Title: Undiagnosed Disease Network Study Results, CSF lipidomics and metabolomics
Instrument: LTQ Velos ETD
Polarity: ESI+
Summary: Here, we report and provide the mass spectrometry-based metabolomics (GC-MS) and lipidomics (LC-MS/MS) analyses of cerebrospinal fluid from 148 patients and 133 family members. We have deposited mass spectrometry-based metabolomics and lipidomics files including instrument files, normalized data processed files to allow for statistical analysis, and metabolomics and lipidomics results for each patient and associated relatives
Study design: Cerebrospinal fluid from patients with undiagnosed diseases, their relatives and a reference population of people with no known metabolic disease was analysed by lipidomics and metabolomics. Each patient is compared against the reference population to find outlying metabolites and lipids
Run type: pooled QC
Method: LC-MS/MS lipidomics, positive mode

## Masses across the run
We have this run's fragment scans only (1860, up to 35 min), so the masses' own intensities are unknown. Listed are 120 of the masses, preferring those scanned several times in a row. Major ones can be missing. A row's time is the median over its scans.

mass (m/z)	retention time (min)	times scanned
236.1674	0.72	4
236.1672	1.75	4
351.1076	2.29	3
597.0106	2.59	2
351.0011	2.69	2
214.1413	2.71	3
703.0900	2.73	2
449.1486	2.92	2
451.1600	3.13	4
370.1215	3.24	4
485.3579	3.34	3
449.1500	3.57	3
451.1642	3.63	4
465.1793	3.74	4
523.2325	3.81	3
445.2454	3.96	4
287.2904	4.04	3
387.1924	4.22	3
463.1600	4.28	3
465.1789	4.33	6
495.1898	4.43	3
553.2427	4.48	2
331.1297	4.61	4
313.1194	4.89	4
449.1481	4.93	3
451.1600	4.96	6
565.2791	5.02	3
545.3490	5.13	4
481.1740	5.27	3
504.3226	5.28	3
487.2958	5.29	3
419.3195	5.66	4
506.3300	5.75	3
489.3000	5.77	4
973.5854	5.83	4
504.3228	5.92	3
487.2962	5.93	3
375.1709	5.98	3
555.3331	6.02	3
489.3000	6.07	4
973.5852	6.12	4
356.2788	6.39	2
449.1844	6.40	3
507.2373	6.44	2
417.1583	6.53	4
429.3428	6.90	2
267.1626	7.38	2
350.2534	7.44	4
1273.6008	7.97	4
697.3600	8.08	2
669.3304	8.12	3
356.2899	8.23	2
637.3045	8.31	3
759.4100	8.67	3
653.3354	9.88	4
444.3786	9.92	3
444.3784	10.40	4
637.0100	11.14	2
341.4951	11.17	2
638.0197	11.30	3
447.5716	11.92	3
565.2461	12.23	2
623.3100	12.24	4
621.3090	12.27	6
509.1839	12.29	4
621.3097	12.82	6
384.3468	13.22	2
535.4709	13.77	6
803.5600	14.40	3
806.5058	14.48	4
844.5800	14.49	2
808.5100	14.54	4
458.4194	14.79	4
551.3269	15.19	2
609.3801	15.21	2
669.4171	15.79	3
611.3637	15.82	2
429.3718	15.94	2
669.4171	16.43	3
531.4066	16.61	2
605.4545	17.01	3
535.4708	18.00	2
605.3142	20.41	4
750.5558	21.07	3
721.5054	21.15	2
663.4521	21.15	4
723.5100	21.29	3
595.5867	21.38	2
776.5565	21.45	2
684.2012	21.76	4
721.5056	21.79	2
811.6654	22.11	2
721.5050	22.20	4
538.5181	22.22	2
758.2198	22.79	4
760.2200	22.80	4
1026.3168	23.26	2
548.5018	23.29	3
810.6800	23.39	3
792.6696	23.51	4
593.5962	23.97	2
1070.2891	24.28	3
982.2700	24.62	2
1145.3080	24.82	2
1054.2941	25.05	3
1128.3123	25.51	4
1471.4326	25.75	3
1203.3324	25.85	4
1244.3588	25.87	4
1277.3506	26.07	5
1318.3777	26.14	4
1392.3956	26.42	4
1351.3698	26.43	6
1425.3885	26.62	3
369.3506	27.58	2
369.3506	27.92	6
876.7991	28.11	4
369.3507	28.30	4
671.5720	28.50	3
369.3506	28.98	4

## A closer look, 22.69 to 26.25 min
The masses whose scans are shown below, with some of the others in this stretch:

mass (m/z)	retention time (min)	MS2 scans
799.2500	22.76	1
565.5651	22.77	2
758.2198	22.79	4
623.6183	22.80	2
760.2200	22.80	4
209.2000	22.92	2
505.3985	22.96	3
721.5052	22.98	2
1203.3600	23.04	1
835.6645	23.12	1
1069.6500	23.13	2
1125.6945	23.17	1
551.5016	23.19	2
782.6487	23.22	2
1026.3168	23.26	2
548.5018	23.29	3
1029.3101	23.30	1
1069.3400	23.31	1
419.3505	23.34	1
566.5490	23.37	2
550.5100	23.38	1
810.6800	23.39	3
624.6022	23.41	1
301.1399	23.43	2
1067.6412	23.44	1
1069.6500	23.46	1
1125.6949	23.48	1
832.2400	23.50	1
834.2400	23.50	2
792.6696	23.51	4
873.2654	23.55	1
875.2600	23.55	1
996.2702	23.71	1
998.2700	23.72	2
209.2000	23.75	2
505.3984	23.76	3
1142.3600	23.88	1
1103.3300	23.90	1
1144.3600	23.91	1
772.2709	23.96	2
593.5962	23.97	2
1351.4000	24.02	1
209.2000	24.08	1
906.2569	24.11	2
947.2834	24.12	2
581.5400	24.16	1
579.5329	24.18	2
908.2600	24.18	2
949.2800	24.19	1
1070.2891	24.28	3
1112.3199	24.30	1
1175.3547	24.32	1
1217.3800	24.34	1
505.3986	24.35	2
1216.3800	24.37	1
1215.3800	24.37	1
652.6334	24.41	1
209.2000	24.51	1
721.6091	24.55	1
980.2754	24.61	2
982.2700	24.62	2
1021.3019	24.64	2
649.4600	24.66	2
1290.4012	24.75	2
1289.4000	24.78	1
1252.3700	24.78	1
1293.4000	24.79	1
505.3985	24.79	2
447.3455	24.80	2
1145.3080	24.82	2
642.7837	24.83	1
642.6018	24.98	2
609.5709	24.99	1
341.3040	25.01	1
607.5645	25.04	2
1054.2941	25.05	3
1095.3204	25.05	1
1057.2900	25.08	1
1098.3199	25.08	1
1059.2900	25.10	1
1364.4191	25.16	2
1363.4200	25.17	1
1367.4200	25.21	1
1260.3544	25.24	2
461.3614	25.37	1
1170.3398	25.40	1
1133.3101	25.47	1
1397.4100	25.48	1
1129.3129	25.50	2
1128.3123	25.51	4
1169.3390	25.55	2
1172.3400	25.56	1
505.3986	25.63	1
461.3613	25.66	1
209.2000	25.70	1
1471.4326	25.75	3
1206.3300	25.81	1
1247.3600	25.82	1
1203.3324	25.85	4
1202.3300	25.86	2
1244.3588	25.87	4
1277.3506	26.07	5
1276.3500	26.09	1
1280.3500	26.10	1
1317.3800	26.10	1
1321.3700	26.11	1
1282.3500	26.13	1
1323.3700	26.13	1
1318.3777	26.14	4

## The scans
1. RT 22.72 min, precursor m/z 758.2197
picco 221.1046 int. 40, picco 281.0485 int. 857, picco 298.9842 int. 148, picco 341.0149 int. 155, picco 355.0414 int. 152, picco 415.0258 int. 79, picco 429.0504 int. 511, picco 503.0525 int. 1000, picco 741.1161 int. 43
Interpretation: Likely siloxane background ion. A better scan would help confirm this. Confidence 0.93.

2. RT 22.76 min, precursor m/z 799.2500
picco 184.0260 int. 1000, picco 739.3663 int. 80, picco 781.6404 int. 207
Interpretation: Best ion formula, uncertain: C34H40N12NaO6S2+. Confidence 0.54.

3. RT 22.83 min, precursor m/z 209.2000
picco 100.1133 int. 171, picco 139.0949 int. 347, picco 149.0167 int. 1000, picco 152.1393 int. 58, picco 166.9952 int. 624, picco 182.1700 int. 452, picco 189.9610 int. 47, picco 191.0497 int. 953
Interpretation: Best ion formula, uncertain: C13H25N2+. A better scan would help confirm this. Some main peaks are unassigned, so the spectrum may be mixed.

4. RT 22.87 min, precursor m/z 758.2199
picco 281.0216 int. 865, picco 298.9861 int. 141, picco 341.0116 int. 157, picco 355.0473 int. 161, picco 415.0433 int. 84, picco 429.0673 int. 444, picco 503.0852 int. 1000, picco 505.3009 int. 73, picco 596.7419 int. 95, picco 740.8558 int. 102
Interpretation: Likely siloxane background ion. A better scan would help confirm this. Confidence 0.93.

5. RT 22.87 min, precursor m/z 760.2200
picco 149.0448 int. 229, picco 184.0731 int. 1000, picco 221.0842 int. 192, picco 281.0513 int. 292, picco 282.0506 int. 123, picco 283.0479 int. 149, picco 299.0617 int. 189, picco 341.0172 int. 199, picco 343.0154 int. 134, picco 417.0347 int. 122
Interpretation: Fragments with one fitting formula: 149.0448 C5H9O5+.

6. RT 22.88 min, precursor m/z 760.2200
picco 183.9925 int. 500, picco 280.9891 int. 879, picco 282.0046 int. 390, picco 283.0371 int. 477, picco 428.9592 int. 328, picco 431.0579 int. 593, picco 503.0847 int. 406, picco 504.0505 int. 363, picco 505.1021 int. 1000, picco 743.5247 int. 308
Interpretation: Likely siloxane background ion. A better scan would help confirm this. Confidence 0.93.

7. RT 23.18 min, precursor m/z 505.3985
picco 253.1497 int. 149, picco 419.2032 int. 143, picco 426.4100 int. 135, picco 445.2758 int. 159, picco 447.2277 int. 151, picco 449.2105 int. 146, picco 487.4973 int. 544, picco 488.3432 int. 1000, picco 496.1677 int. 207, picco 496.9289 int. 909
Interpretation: Best ion formula, uncertain: C30H53N2O4+. A better scan would help confirm this. Some main peaks are unassigned, so the spectrum may be mixed.

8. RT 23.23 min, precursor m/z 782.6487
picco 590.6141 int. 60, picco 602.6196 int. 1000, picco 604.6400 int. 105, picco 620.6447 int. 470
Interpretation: Composition C46H88NO8+; not identified further. A better scan would help confirm this.

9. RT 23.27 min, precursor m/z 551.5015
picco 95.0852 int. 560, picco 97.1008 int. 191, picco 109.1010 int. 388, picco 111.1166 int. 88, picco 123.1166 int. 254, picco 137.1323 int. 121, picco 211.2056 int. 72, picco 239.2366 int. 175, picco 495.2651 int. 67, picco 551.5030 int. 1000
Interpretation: Composition C35H67O4+; not identified further. Confidence 1.00. Likely class: Glycerolipids.
Peaks:
- 95.0852 C7H11+
- 97.1008 C7H13+
- 109.1010 C8H13+
- 111.1166 C8H15+
- 123.1166 C9H15+
- 137.1323 C10H17+
- 211.2056 C14H27O+
- 239.2366 C16H31O+
- 551.5030 C35H67O4+ precursor

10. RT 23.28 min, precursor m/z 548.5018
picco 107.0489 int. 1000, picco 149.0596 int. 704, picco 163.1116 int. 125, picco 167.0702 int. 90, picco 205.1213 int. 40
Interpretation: Likely Irganox 1076, CCCCCCCCCCCCCCCCCCOC(=O)CCc1cc(C(C)(C)C)c(O)c(C(C)(C)C)c1 or a close isomer (C35H62O3, [M+NH4]+). Confidence 0.82.
Peaks:
- 107.0489 C7H7O+
- 149.0596 C9H9O2+
- 163.1116 C11H15O+
- 167.0702 C9H11O3+
- 205.1213 C13H17O2+

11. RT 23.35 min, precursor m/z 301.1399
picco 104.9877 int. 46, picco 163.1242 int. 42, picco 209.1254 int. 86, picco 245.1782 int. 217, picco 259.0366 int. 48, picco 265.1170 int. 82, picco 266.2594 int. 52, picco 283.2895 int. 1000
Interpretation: Best ion formula, uncertain: C16H22NaO4+. A better scan would help confirm this.

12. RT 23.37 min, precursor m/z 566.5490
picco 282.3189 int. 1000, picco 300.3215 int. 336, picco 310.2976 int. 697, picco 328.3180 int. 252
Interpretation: Best ion formula, uncertain: C36H72NO3+. Some main peaks are unassigned, so the spectrum may be mixed.

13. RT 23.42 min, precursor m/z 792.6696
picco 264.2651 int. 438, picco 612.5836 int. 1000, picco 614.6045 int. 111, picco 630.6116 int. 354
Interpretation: Likely the lipid HexCer 42:2;O2 (C48H91NO8, [M+H-H2O]+). A better scan would help confirm this. Confidence 0.79.
Peaks:
- 612.5836 C42H76O2+•

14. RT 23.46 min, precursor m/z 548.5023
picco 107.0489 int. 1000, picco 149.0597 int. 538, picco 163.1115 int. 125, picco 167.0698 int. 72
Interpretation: Likely Irganox 1076, CCCCCCCCCCCCCCCCCCOC(=O)CCc1cc(C(C)(C)C)c(O)c(C(C)(C)C)c1 or a close isomer (C35H62O3, [M+NH4]+). Confidence 0.80. Likely class: Fatty Acyls.
Peaks:
- 107.0489 C7H7O+
- 149.0597 C9H9O2+
- 163.1115 C11H15O+
- 167.0698 C9H11O3+

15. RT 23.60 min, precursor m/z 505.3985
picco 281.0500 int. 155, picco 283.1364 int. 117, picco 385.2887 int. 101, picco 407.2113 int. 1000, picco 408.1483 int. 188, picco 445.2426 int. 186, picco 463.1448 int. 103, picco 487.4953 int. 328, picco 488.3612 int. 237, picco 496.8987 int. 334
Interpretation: Best ion formula, uncertain: C30H53N2O4+. A better scan would help confirm this. Some main peaks are unassigned, so the spectrum may be mixed.

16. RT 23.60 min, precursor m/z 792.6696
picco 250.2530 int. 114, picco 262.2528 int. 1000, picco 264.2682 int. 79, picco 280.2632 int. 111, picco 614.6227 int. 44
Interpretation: Tentatively the lipid HexCer 42:2;O2 (C48H91NO8, [M+H-H2O]+). Confidence 0.61.
Peaks:
- 250.2530 C17H32N+
- 262.2528 C18H32N+
- 264.2682 C18H34N+
- 280.2632 C18H34NO+
- 614.6227 C42H80NO+

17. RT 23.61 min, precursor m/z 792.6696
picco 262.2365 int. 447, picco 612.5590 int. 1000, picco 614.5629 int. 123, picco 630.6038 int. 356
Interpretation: Composition C48H90NO7+; not identified further. A better scan would help confirm this.

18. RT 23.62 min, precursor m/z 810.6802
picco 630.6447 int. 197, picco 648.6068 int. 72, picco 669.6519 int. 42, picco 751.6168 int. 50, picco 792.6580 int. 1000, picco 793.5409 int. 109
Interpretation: Best ion formula, uncertain: C48H92NO8+. A better scan would help confirm this.

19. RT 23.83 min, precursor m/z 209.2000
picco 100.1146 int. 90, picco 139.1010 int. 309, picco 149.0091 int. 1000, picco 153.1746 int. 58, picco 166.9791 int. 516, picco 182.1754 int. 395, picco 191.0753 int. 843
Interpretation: Best ion formula, uncertain: C13H25N2+. A better scan would help confirm this. Some main peaks are unassigned, so the spectrum may be mixed.

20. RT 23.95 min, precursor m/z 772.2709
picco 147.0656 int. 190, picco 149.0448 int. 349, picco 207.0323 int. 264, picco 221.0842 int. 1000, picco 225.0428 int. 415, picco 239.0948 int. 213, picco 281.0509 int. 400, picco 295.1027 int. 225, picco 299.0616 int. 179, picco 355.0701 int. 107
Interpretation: Fragments with one fitting formula: 149.0448 C5H9O5+, 147.0656 C6H11O4+.

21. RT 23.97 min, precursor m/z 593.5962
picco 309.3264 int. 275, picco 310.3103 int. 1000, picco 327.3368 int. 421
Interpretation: Likely CCCCCCCCCCCCCCCCCC(=O)NCCNC(=O)CCCCCCCCCCCCCCCCC or a close isomer (C38H76N2O2, [M+H]+). Confidence 0.75.
Peaks:
- 309.3264 C20H41N2+
- 310.3103 C20H40NO+
- 327.3368 C20H43N2O+

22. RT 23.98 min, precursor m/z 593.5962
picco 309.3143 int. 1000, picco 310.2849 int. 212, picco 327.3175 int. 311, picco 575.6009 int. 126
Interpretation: [M+H]+ of C38H76N2O2; a weak lead is CCCCCCCCCCCCCCCCCC(=O)NCCNC(=O)CCCCCCCCCCCCCCCCC or something close to it. A better scan would help confirm this. Confidence 0.53.
Peaks:
- 309.3143 C21H41O+

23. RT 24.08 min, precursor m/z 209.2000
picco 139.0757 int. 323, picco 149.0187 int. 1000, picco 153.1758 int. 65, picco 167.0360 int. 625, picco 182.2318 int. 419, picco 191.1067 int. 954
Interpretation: Best ion formula, uncertain: C13H25N2+. A better scan would help confirm this. Some main peaks are unassigned, so the spectrum may be mixed.

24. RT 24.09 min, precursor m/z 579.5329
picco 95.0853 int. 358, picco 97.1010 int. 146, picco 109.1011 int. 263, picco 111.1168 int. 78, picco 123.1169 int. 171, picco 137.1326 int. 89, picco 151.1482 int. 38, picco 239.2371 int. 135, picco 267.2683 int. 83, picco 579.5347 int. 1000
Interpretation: Best ion formula, uncertain: C37H71O4+.
Peaks:
- 95.0853 C7H11+
- 97.1010 C7H13+
- 109.1011 C8H13+
- 111.1168 C8H15+
- 123.1169 C9H15+
- 137.1326 C10H17+
- 151.1482 C11H19+
- 239.2371 C16H31O+
- 267.2683 C18H35O+
- 579.5347 C37H71O4+ precursor

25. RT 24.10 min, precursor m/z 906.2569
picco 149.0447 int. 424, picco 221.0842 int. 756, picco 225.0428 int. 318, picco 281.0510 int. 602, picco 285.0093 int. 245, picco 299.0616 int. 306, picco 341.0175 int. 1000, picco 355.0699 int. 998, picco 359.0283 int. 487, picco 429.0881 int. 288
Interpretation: Fragments with one fitting formula: 149.0447 C5H9O5+.

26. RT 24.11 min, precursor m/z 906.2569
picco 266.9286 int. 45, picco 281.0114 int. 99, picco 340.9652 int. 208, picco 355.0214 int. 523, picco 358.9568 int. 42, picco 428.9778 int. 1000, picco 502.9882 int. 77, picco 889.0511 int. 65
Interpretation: Likely siloxane background ion. A better scan would help confirm this. Confidence 0.93.

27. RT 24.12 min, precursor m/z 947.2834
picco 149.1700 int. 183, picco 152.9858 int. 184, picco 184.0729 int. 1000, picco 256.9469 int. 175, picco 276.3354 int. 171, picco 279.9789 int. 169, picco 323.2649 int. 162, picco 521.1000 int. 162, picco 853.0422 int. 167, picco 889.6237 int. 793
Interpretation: Unknown.

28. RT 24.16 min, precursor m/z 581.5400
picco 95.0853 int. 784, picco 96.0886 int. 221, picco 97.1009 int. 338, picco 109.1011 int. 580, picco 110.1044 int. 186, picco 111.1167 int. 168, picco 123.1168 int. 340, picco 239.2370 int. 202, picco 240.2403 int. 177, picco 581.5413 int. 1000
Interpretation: Best ion formula, uncertain: C37H71O4+.

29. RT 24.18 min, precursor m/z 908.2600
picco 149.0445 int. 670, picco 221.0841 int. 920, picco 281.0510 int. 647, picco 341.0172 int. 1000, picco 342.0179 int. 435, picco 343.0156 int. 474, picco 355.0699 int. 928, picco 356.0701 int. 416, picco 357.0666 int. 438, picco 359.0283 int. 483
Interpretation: Fragments with one fitting formula: 149.0445 C5H9O5+.

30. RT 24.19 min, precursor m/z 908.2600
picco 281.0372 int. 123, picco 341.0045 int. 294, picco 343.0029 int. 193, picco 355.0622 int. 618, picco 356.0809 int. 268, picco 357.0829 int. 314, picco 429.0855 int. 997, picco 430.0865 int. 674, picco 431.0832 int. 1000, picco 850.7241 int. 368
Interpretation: Likely siloxane background ion. A better scan would help confirm this. Confidence 0.93.

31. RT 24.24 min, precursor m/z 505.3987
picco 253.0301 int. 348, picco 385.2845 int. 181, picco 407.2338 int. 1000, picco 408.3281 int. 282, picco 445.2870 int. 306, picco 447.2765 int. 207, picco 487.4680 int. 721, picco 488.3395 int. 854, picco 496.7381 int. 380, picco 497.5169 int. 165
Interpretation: Best ion formula, uncertain: C30H53N2O4+. A better scan would help confirm this. Some main peaks are unassigned, so the spectrum may be mixed.

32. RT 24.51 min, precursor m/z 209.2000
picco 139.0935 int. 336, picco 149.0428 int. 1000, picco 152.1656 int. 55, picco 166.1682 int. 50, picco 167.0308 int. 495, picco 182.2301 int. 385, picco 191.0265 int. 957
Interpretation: Best ion formula, uncertain: C13H25N2+. A better scan would help confirm this. Some main peaks are unassigned, so the spectrum may be mixed.

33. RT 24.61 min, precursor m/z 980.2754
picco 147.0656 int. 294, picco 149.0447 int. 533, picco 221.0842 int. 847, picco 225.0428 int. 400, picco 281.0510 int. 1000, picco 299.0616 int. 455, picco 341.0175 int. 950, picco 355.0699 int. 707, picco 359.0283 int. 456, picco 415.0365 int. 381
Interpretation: Fragments with one fitting formula: 149.0447 C5H9O5+, 147.0656 C6H11O4+.

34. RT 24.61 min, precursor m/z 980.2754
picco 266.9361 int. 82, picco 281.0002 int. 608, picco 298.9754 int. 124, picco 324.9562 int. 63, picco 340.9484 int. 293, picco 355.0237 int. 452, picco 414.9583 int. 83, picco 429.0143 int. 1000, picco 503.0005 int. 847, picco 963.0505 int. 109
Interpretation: Likely siloxane background ion. A better scan would help confirm this. Confidence 0.93.

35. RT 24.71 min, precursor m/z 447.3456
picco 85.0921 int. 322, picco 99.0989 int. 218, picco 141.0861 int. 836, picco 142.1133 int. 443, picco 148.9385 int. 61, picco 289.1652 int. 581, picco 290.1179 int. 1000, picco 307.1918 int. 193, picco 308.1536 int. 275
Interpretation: Best ion formula, uncertain: C28H47O4+. Some main peaks are unassigned, so the spectrum may be mixed.

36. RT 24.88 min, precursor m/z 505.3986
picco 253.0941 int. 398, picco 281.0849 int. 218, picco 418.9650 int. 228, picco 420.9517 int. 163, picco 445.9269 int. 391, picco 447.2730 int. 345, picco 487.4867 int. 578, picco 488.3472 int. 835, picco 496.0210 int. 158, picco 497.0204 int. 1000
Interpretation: Best ion formula, uncertain: C30H53N2O4+. A better scan would help confirm this. Some main peaks are unassigned, so the spectrum may be mixed.

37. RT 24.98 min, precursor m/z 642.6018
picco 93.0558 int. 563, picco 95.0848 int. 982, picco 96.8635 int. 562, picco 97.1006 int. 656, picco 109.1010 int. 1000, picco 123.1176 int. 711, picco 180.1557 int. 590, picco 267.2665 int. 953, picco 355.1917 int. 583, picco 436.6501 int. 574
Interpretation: Best ion formula, uncertain: C39H80NO5+.

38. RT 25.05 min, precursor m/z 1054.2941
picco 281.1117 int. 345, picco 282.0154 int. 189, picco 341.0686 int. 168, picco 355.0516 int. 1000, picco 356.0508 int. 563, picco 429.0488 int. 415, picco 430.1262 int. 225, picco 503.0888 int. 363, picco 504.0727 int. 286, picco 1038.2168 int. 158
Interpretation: Likely siloxane background ion. A better scan would help confirm this. Confidence 0.93.

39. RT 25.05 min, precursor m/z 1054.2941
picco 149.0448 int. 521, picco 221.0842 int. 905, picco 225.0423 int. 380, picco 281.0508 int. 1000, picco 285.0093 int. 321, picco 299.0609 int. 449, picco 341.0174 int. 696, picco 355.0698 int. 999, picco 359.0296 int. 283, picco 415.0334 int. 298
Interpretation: Fragments with one fitting formula: 149.0448 C5H9O5+.

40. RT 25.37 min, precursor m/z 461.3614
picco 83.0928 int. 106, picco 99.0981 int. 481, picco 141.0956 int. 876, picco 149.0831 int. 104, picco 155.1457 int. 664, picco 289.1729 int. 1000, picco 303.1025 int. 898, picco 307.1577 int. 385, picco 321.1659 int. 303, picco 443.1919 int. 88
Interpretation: Composition C29H49O4+; not identified further. A better scan would help confirm this. Some main peaks are unassigned, so the spectrum may be mixed.

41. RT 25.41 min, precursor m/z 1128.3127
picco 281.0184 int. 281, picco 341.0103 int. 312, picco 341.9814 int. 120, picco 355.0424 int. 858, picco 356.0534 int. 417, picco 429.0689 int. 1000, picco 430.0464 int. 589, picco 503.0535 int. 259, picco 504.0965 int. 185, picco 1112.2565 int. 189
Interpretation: Likely siloxane background ion. A better scan would help confirm this. Confidence 0.93.

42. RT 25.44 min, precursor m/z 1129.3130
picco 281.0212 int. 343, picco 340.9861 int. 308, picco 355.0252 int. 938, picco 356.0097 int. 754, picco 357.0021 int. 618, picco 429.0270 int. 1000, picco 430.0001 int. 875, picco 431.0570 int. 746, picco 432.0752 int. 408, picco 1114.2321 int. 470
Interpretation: Likely siloxane background ion. A better scan would help confirm this. Confidence 0.93.

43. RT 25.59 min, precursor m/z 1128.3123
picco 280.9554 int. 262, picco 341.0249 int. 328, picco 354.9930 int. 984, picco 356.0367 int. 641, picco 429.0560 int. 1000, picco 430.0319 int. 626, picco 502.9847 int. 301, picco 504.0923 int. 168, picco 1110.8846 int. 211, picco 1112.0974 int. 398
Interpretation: Likely siloxane background ion. A better scan would help confirm this. Confidence 0.93.

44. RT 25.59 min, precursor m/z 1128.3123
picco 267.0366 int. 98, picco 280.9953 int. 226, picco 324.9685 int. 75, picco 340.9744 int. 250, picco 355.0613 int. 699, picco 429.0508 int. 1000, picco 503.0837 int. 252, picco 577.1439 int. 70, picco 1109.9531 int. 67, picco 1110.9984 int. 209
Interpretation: Likely siloxane background ion. A better scan would help confirm this. Confidence 0.93.

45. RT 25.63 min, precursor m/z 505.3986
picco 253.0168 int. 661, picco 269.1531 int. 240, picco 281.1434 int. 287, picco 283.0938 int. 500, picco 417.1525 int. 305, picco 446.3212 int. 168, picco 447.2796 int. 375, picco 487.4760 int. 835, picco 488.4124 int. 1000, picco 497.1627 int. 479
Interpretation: Best ion formula, uncertain: C30H53N2O4+. A better scan would help confirm this. Some main peaks are unassigned, so the spectrum may be mixed.

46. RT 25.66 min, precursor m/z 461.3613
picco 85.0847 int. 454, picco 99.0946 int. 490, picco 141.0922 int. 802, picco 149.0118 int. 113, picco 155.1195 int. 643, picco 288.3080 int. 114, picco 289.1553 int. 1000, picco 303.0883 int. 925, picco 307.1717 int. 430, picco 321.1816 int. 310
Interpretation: Composition C29H49O4+; not identified further. A better scan would help confirm this. Some main peaks are unassigned, so the spectrum may be mixed.

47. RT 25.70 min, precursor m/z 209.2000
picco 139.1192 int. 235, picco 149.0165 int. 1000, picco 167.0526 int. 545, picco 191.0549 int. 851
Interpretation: Best ion formula, uncertain: C13H25N2+. A better scan would help confirm this. Some main peaks are unassigned, so the spectrum may be mixed.

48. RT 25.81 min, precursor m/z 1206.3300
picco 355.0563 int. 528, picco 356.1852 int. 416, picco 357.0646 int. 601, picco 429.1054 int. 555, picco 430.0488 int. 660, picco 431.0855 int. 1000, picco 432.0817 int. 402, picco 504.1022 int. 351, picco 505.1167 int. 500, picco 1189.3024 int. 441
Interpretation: Likely siloxane background ion. A better scan would help confirm this. Confidence 0.93.

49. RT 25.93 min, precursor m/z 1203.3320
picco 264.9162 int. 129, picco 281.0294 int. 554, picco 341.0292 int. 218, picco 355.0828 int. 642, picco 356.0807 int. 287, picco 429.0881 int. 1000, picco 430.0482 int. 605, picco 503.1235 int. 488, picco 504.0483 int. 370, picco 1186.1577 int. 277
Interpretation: Likely siloxane background ion. A better scan would help confirm this. Confidence 0.93.

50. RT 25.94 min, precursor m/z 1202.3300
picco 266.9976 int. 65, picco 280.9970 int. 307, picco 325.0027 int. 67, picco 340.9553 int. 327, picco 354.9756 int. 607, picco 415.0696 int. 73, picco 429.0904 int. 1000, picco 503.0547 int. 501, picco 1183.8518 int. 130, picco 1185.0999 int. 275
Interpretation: Likely siloxane background ion. A better scan would help confirm this. Confidence 0.93.

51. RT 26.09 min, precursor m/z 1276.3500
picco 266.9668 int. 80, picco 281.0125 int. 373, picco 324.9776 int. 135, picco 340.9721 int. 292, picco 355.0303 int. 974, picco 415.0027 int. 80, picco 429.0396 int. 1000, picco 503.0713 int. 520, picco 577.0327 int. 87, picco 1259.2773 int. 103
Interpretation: Likely siloxane background ion. A better scan would help confirm this. Confidence 0.93.

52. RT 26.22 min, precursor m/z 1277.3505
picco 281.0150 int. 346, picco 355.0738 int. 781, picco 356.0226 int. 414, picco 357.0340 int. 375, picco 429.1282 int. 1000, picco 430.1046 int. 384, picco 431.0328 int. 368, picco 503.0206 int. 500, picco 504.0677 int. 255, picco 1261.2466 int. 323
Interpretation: Likely siloxane background ion. A better scan would help confirm this. Confidence 0.93.

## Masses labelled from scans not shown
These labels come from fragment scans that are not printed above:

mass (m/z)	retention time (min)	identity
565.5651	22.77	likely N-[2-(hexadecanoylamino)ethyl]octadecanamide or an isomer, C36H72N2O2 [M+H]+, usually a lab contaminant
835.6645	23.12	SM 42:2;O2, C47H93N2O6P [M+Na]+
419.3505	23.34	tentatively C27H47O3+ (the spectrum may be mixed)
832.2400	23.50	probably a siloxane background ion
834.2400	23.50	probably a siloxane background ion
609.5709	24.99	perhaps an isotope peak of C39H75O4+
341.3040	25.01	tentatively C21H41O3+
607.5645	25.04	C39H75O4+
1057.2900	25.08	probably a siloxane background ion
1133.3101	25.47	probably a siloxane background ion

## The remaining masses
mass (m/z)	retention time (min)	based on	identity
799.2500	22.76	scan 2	tentatively C34H40N12NaO6S2+
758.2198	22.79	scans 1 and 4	probably a siloxane background ion
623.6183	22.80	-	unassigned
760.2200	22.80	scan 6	probably a siloxane background ion
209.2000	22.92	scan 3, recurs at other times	tentatively C13H25N2+ (the spectrum may be mixed) (perhaps background, or a peak's tail)
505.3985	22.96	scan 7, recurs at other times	tentatively C30H53N2O4+ (the spectrum may be mixed) (perhaps background, or a peak's tail)
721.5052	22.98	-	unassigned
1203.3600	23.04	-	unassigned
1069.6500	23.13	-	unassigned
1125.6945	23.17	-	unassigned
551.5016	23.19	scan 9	C35H67O4+
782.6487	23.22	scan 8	probably C46H88NO8+
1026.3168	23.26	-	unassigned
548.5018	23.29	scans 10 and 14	likely Irganox 1076 or an isomer, C35H62O3 [M+NH4]+, usually a lab contaminant
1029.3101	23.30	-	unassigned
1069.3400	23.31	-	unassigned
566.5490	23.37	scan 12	tentatively C36H72NO3+ (the spectrum may be mixed)
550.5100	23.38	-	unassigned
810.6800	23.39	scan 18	tentatively C48H92NO8+
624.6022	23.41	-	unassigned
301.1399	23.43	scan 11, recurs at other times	tentatively C16H22NaO4+ (perhaps background, or a peak's tail)
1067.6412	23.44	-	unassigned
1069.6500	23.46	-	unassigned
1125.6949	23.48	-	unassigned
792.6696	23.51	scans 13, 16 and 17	likely HexCer 42:2;O2, C48H91NO8 [M+H-H2O]+
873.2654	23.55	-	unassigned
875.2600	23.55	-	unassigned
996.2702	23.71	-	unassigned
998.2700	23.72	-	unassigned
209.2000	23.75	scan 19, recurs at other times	tentatively C13H25N2+ (the spectrum may be mixed) (perhaps background, or a peak's tail)
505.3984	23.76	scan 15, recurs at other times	tentatively C30H53N2O4+ (the spectrum may be mixed) (perhaps background, or a peak's tail)
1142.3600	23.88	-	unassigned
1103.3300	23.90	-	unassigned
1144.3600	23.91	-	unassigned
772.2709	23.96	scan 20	unassigned
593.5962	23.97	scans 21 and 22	likely CCCCCCCCCCCCCCCCCC(=O)NCCNC(=O)CCCCCCCCCCCCCCCCC or an isomer, C38H76N2O2 [M+H]+, usually a lab contaminant
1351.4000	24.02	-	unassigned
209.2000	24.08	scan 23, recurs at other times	tentatively C13H25N2+ (the spectrum may be mixed) (perhaps background, or a peak's tail)
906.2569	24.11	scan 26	probably a siloxane background ion
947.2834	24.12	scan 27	unassigned
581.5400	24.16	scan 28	perhaps an isotope peak of C37H71O4+
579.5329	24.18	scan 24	tentatively C37H71O4+
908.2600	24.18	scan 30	probably a siloxane background ion
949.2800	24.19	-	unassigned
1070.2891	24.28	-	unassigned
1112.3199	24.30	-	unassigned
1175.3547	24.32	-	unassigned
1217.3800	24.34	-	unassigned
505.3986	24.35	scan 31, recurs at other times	tentatively C30H53N2O4+ (the spectrum may be mixed) (perhaps background, or a peak's tail)
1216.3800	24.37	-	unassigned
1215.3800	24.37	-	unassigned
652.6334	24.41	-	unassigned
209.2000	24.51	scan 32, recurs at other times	tentatively C13H25N2+ (the spectrum may be mixed) (perhaps background, or a peak's tail)
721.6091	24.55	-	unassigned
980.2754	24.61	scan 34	probably a siloxane background ion
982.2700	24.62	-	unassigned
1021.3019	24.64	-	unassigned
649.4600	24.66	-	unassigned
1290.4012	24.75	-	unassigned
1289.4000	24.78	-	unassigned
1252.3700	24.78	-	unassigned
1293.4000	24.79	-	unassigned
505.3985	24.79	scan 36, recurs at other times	tentatively C30H53N2O4+ (the spectrum may be mixed) (perhaps background, or a peak's tail)
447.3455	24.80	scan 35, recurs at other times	tentatively C28H47O4+ (the spectrum may be mixed) (perhaps background, or a peak's tail)
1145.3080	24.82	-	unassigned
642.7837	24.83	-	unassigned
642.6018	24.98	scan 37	tentatively C39H80NO5+
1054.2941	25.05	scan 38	probably a siloxane background ion
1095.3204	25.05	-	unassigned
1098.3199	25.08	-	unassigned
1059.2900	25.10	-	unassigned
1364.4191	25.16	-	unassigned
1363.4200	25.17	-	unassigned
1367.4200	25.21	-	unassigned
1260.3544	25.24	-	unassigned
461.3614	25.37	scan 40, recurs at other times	probably C29H49O4+ (the spectrum may be mixed) (perhaps background, or a peak's tail)
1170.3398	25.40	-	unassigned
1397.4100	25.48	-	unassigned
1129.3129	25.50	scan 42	probably a siloxane background ion
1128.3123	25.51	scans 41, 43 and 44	probably a siloxane background ion
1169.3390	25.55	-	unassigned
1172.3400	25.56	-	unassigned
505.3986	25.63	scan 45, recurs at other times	tentatively C30H53N2O4+ (the spectrum may be mixed) (perhaps background, or a peak's tail)
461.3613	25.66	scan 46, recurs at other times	probably C29H49O4+ (the spectrum may be mixed) (perhaps background, or a peak's tail)
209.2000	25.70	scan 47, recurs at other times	tentatively C13H25N2+ (the spectrum may be mixed) (perhaps background, or a peak's tail)
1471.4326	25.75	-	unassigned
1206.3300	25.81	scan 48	probably a siloxane background ion
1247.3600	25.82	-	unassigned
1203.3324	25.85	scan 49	probably a siloxane background ion
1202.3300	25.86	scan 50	probably a siloxane background ion
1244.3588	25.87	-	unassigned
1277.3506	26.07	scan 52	probably a siloxane background ion
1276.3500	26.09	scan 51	probably a siloxane background ion
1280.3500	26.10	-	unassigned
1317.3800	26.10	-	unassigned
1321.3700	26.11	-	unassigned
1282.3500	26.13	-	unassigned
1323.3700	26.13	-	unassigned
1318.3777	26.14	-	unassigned